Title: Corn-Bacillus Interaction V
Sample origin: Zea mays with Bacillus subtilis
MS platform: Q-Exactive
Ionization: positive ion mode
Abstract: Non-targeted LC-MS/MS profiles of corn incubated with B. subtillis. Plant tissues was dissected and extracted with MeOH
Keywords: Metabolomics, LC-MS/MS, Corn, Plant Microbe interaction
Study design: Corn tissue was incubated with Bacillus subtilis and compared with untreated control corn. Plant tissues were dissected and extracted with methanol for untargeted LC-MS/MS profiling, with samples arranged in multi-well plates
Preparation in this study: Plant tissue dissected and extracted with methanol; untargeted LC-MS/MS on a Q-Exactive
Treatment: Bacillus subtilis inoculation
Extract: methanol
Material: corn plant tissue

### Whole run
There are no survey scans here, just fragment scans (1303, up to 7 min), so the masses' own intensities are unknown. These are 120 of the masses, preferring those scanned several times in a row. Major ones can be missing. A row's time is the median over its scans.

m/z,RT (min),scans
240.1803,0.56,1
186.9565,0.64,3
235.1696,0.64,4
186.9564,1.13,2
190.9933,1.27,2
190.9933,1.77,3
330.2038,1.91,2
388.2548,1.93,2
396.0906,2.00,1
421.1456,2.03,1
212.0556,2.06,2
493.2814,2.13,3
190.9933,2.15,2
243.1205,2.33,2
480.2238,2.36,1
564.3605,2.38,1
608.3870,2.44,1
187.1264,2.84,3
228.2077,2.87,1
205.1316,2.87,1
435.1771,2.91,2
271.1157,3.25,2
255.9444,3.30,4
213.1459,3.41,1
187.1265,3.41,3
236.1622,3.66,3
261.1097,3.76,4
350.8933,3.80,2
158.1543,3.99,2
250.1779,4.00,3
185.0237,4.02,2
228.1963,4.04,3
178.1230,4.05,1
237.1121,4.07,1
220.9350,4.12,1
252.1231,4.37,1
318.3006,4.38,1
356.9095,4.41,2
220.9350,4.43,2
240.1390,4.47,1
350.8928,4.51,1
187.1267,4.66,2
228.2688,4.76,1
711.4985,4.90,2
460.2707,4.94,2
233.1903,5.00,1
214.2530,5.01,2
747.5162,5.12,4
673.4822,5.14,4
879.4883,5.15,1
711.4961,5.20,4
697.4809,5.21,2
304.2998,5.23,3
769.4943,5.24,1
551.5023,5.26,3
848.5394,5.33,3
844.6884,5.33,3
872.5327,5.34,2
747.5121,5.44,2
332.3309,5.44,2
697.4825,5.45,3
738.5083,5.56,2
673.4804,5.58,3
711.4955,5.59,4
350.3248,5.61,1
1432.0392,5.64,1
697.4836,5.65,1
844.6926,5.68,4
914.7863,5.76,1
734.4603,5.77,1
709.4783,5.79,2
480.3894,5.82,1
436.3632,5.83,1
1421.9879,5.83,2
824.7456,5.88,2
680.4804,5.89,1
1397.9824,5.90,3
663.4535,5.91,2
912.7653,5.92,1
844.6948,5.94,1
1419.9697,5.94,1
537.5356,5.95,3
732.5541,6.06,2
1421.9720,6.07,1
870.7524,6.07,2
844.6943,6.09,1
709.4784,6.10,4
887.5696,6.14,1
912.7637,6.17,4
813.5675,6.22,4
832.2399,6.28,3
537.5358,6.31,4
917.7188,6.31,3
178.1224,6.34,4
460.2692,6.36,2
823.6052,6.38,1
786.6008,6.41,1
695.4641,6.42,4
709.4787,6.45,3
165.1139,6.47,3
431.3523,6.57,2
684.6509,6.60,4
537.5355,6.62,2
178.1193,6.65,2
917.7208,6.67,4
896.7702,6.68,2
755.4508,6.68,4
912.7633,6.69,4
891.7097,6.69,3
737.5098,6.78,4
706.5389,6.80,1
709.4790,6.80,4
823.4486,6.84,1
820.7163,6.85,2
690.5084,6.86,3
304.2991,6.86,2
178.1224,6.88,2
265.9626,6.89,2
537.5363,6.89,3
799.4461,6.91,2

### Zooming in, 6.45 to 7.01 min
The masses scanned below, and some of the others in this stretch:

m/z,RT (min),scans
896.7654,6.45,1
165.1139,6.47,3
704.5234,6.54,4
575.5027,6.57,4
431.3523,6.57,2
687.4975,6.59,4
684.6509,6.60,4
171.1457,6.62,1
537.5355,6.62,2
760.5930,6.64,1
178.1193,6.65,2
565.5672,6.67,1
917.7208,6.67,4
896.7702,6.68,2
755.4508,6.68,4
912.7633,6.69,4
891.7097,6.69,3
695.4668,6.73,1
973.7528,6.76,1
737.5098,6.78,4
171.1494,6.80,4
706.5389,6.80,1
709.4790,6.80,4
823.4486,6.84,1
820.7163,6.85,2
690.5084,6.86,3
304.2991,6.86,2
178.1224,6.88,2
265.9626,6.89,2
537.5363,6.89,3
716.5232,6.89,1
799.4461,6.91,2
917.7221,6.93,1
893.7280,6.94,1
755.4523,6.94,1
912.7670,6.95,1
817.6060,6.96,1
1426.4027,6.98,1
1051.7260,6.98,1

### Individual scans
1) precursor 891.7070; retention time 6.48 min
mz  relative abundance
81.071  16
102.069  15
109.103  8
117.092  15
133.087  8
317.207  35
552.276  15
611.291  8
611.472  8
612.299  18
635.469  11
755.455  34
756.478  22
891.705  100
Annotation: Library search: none. No formula scored well. Small ions: 133.087 C6H13O3+, 81.071 C6H9+. Possible markers: 133.087 (polyethylene glycol unit).

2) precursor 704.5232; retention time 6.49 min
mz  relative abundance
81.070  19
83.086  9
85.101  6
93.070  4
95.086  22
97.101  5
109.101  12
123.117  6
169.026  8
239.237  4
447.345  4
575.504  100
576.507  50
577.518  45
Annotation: C38H75NO8P+; most likely C38H71O8P as [M+NH4]+. No structure assigned. (p = 0.96). Class: Glycerophospholipids.
Peaks: 81.070 C6H9+ | 83.086 C6H11+ | 85.101 C6H13+ | 95.086 C7H11+ | 97.101 C7H13+ | 109.101 C8H13+ | 123.117 C9H15+ | 169.026 C4H10O5P+ | 239.237 C16H31O+ | 575.504 C37H67O4+ | 577.518 C37H69O4+

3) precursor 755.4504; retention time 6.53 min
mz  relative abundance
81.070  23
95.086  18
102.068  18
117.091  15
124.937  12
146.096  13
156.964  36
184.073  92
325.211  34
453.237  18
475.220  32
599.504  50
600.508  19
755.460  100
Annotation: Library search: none. No formula scored well. Small ions: 146.096 C10H12N+, 95.086 C7H11+, 81.070 C6H9+.

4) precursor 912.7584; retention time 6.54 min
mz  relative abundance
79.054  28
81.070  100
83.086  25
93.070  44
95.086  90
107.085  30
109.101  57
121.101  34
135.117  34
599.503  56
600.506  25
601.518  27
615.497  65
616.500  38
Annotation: Tentative composition C57H102NO7+.
Peaks: 79.054 C6H7+ | 81.070 C6H9+ | 83.086 C6H11+ | 93.070 C7H9+ | 95.086 C7H11+ | 107.085 C8H11+ | 109.101 C8H13+ | 121.101 C9H13+ | 135.117 C10H15+ | 599.503 C39H67O4+ | 601.518 C39H69O4+ | 615.497 C39H67O5+

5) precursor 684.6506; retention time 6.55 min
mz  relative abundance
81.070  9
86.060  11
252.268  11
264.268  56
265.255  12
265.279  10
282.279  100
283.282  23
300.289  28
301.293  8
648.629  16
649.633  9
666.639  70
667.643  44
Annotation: C42H86NO5+; most likely C42H85NO5 as [M+H]+. No structure assigned. (p = 0.99).
Peaks: 81.070 C6H9+ | 86.060 C4H8NO+ | 252.268 C17H34N+ | 264.268 C18H34N+ | 282.279 C18H36NO+ | 300.289 C18H38NO2+ | 648.629 C42H82NO3+ loss of 2 H2O | 666.639 C42H84NO4+ loss of H2O

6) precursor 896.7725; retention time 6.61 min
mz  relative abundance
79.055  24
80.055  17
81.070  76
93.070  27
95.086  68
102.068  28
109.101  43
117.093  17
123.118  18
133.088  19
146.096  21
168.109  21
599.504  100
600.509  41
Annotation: Composition C57H102NO6+; not identified further. (p = 1.00). Class: Glycerolipids.
Peaks: 79.055 C6H7+ | 81.070 C6H9+ | 93.070 C7H9+ | 95.086 C7H11+ | 109.101 C8H13+ | 599.504 C39H67O4+

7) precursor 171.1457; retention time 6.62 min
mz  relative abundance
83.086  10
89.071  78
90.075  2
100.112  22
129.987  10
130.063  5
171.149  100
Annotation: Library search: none. No formula scored well.

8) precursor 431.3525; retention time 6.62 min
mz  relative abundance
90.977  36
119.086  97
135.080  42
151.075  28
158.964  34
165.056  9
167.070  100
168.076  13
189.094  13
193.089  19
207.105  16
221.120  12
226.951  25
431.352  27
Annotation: Tentative composition C28H47O3+. This scan alone may not settle the call. (p = 0.76).
Chance of each structure for C28H46O3 [M+H]+: CC(=CCC1=C(O)C(C)=C(C)C(=O)C1=O)CCCC(C)CCCC(C)CCCC(C)C (0.10) | CC1=C(C)C2=C(CCC(C)(CCCC(C)CCCC(C)CCCC(C)C)O2)C(=O)C1=O (0.09) | not listed (0.81)
Peaks: 119.086 C9H11+ | 135.080 C9H11O+ | 151.075 C9H11O2+ | 165.056 C9H9O3+ | 167.070 C9H11O3+ | 431.352 precursor

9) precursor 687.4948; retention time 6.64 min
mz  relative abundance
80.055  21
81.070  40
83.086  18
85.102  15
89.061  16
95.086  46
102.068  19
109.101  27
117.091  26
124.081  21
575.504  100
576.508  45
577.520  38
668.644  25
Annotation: C38H72O8P+; most likely C38H71O8P as [M+H]+. No structure assigned. (p = 0.83).
Chance of each structure for C38H71O8P [M+H]+: CCCCCC=CCC=CCCCCCCCC(=O)OC(COC(=O)CCCCCCCCCCCCCCC)COP(=O)(O)OC (0.21) | CCCCCCCC=CCCCCCCCC(=O)OCC(COP(=O)(O)OC)OC(=O)CCCCCCCC=CCCCCCCC (0.05) | not listed (0.74)
Peaks: 81.070 C6H9+ | 83.086 C6H11+ | 85.102 C6H13+ | 95.086 C7H11+ | 109.101 C8H13+ | 117.091 C6H13O2+ | 575.504 C37H67O4+ | 577.520 C37H69O4+

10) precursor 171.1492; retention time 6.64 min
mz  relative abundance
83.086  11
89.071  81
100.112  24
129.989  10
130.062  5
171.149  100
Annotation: C9H19N2O+; most likely C9H18N2O as [M+H]+. No structure assigned. (p = 0.96).
Chance of each structure for C9H18N2O [M+H]+: 1-Cyclohexyl-3-ethylurea, CCNC(=O)NC1CCCCC1 (0.23) | 2-amino-N-cyclohexylpropanamide, CC(N)C(=O)NC1CCCCC1 (0.07) | not listed (0.70)
Peaks: 83.086 C6H11+ loss of C3H8N2O | 89.071 C3H9N2O+ loss of C6H10 | 100.112 C6H14N+ loss of C3H5NO | 171.149 precursor

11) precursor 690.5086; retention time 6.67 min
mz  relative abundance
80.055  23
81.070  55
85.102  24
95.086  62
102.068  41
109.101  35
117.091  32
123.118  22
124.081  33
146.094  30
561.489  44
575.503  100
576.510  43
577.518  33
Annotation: Composition C37H73NO8P+; not identified further. (p = 0.96).
Peaks: 81.070 C6H9+ | 85.102 C6H13+ | 95.086 C7H11+ | 109.101 C8H13+ | 117.091 C6H13O2+ | 561.489 C36H65O4+ | 576.510 C33H71NO4P+

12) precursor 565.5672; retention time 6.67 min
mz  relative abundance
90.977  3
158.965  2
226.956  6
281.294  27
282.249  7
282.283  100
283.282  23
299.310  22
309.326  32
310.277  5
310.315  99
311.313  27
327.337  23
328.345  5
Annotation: Composition C36H73N2O2+; not identified further. This scan alone may not settle the call. Some main peaks are unassigned, so the spectrum may be mixed.

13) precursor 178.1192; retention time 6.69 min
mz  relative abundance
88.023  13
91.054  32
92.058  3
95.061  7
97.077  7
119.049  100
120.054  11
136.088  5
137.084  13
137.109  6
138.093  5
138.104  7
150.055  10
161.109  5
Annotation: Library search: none. No formula scored well.

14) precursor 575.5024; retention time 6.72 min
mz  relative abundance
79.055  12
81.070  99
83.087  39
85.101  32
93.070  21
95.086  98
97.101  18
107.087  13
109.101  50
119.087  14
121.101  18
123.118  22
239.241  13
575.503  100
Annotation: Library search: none. Formula candidates: C37H67O4+, score 0.67. Top candidate: [M+H]+ of C37H66O4. Assuming C37H67O4+: peaks explained: 121.101 C9H13+, 109.101 C8H13+, 97.101 C7H13+, 95.086 C7H11+, 93.070 C7H9+, 85.101 C6H13+, 83.087 C6H11+, 81.070 C6H9+, 79.055 C6H7+.

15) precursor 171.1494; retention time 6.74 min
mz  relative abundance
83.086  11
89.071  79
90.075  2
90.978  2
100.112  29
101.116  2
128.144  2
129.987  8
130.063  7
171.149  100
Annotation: C9H19N2O+; most likely C9H18N2O as [M+H]+. No structure assigned. (p = 0.97).
Chance of each structure for C9H18N2O [M+H]+: 1-Cyclohexyl-3-ethylurea, CCNC(=O)NC1CCCCC1 (0.23) | 2-amino-N-cyclohexylpropanamide, CC(N)C(=O)NC1CCCCC1 (0.07) | not listed (0.70)
Peaks: 83.086 C6H11+ loss of C3H8N2O | 89.071 C3H9N2O+ loss of C6H10 | 100.112 C6H14N+ loss of C3H5NO | 171.149 precursor

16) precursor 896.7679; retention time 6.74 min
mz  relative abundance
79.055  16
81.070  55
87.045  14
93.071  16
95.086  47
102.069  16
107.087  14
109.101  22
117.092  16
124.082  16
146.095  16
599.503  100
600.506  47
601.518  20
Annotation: Level 3: TG 54:6 | C57H98O6 | [M+NH4]+.
Peaks: 79.055 C6H7+ | 81.070 C6H9+ | 87.045 C4H7O2+ | 93.071 C7H9+ | 95.086 C7H11+ | 109.101 C8H13+ | 599.503 C39H67O4+ | 601.518 C39H69O4+

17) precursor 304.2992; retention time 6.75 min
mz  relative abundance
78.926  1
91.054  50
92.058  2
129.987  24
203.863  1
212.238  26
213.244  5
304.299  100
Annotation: [M]+ of C21H38N; probably Benzododecinium, CCCCCCCCCCCC[N+](C)(C)Cc1ccccc1 or a near isomer. (p = 0.81). Class: Benzene and substituted derivatives. This scan alone may not settle the call.
Peaks: 91.054 C7H7+ | 212.238 C14H30N+ loss of C7H8 | 304.299 precursor

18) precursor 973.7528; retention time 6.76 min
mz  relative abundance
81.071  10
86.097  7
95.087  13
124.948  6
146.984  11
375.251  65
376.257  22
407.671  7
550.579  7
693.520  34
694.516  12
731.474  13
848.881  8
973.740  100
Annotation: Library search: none. No formula scored well. Small ions: 95.087 C7H11+, 86.097 C5H12N+, 81.071 C6H9+.

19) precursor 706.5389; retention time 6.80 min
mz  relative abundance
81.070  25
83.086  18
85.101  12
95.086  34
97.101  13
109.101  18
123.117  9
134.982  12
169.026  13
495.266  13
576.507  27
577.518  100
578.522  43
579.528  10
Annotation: Tentative composition C38H77NO8P+. This spectrum alone may not be enough to confirm it. (p = 0.52).
Peaks: 81.070 C6H9+ | 83.086 C6H11+ | 85.101 C6H13+ | 95.086 C7H11+ | 97.101 C7H13+ | 109.101 C8H13+ | 123.117 C9H15+ | 169.026 C4H10O5P+ | 577.518 C37H69O4+

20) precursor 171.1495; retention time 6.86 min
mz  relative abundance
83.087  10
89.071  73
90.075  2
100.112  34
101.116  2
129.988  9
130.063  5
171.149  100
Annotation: C9H19N2O+; most likely C9H18N2O as [M+H]+. No structure assigned. (p = 0.97).
Chance of each structure for C9H18N2O [M+H]+: 1-Cyclohexyl-3-ethylurea, CCNC(=O)NC1CCCCC1 (0.23) | 2-amino-N-cyclohexylpropanamide, CC(N)C(=O)NC1CCCCC1 (0.07) | not listed (0.70)
Peaks: 83.087 C6H11+ loss of C3H8N2O | 89.071 C3H9N2O+ loss of C6H10 | 100.112 C6H14N+ loss of C3H5NO | 171.149 precursor

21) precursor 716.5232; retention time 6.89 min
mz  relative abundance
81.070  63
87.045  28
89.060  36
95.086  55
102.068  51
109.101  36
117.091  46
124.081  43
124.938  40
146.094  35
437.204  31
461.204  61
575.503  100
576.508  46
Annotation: PE 34:2, C39H74NO8P, [M+H]+; phosphatidylethanolamine by its class-specific fragments.
Peaks: 81.070 C6H9+ | 87.045 C4H7O2+ | 95.086 C7H11+ | 109.101 C8H13+ | 117.091 C6H13O2+ | 575.503 C37H67O4+

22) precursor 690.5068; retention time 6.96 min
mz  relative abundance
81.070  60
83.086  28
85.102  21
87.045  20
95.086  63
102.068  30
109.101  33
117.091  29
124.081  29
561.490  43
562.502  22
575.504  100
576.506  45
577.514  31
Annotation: Composition C37H73NO8P+; not identified further. (p = 0.96). Class: Glycerophospholipids.
Peaks: 81.070 C6H9+ | 83.086 C6H11+ | 85.102 C6H13+ | 87.045 C4H7O2+ | 95.086 C7H11+ | 109.101 C8H13+ | 117.091 C6H13O2+ | 561.490 C36H65O4+

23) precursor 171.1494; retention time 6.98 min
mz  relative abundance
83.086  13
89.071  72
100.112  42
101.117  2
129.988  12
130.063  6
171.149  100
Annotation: C9H19N2O+; most likely C9H18N2O as [M+H]+. No structure assigned. (p = 0.96).
Chance of each structure for C9H18N2O [M+H]+: 1-Cyclohexyl-3-ethylurea, CCNC(=O)NC1CCCCC1 (0.23) | 2-amino-N-cyclohexylpropanamide, CC(N)C(=O)NC1CCCCC1 (0.07) | not listed (0.70)
Peaks: 83.086 C6H11+ loss of C3H8N2O | 89.071 C3H9N2O+ loss of C6H10 | 100.112 C6H14N+ loss of C3H5NO | 171.149 precursor

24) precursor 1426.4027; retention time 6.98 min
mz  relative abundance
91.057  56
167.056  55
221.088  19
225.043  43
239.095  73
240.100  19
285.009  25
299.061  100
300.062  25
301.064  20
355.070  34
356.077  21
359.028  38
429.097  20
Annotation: Likely siloxane background ion. (p = 0.95)

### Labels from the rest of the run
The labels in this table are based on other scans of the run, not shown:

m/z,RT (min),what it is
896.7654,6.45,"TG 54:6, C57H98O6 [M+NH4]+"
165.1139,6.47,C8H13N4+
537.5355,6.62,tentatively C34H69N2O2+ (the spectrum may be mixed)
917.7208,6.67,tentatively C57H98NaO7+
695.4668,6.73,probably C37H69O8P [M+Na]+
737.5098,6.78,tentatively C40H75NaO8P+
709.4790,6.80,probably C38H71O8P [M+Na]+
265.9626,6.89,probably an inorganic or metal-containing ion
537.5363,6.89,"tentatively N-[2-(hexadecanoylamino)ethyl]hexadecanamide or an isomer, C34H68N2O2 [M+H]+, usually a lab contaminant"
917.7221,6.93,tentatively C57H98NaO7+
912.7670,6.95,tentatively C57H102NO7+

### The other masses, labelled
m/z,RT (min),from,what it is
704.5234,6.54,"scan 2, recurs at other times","probably C38H71O8P [M+NH4]+ (perhaps background, or a peak's tail)"
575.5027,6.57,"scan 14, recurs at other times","no label (perhaps background, or a peak's tail)"
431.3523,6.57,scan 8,tentatively C28H47O3+
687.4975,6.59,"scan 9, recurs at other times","probably C38H71O8P [M+H]+ (perhaps background, or a peak's tail)"
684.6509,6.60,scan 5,probably C42H85NO5 [M+H]+
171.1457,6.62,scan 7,no label
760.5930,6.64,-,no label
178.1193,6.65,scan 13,no label
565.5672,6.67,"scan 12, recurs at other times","probably C36H73N2O2+ (the spectrum may be mixed) (perhaps background, or a peak's tail)"
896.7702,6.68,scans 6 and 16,"TG 54:6, C57H98O6 [M+NH4]+"
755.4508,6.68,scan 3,no label
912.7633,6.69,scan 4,tentatively C57H102NO7+
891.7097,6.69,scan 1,no label
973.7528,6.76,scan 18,no label
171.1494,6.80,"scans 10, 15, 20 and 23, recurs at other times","probably C9H18N2O [M+H]+ (perhaps background, or a peak's tail)"
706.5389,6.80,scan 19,tentatively C38H77NO8P+
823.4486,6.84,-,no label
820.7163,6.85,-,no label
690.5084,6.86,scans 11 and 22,C37H73NO8P+
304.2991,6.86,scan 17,"likely Benzododecinium or an isomer, C21H38N [M]+, usually a lab contaminant"
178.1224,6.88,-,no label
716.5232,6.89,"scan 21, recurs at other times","PE 34:2, C39H74NO8P [M+H]+ (perhaps background, or a peak's tail)"
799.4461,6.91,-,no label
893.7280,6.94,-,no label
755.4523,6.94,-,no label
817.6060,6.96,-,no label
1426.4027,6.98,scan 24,probably a siloxane background ion
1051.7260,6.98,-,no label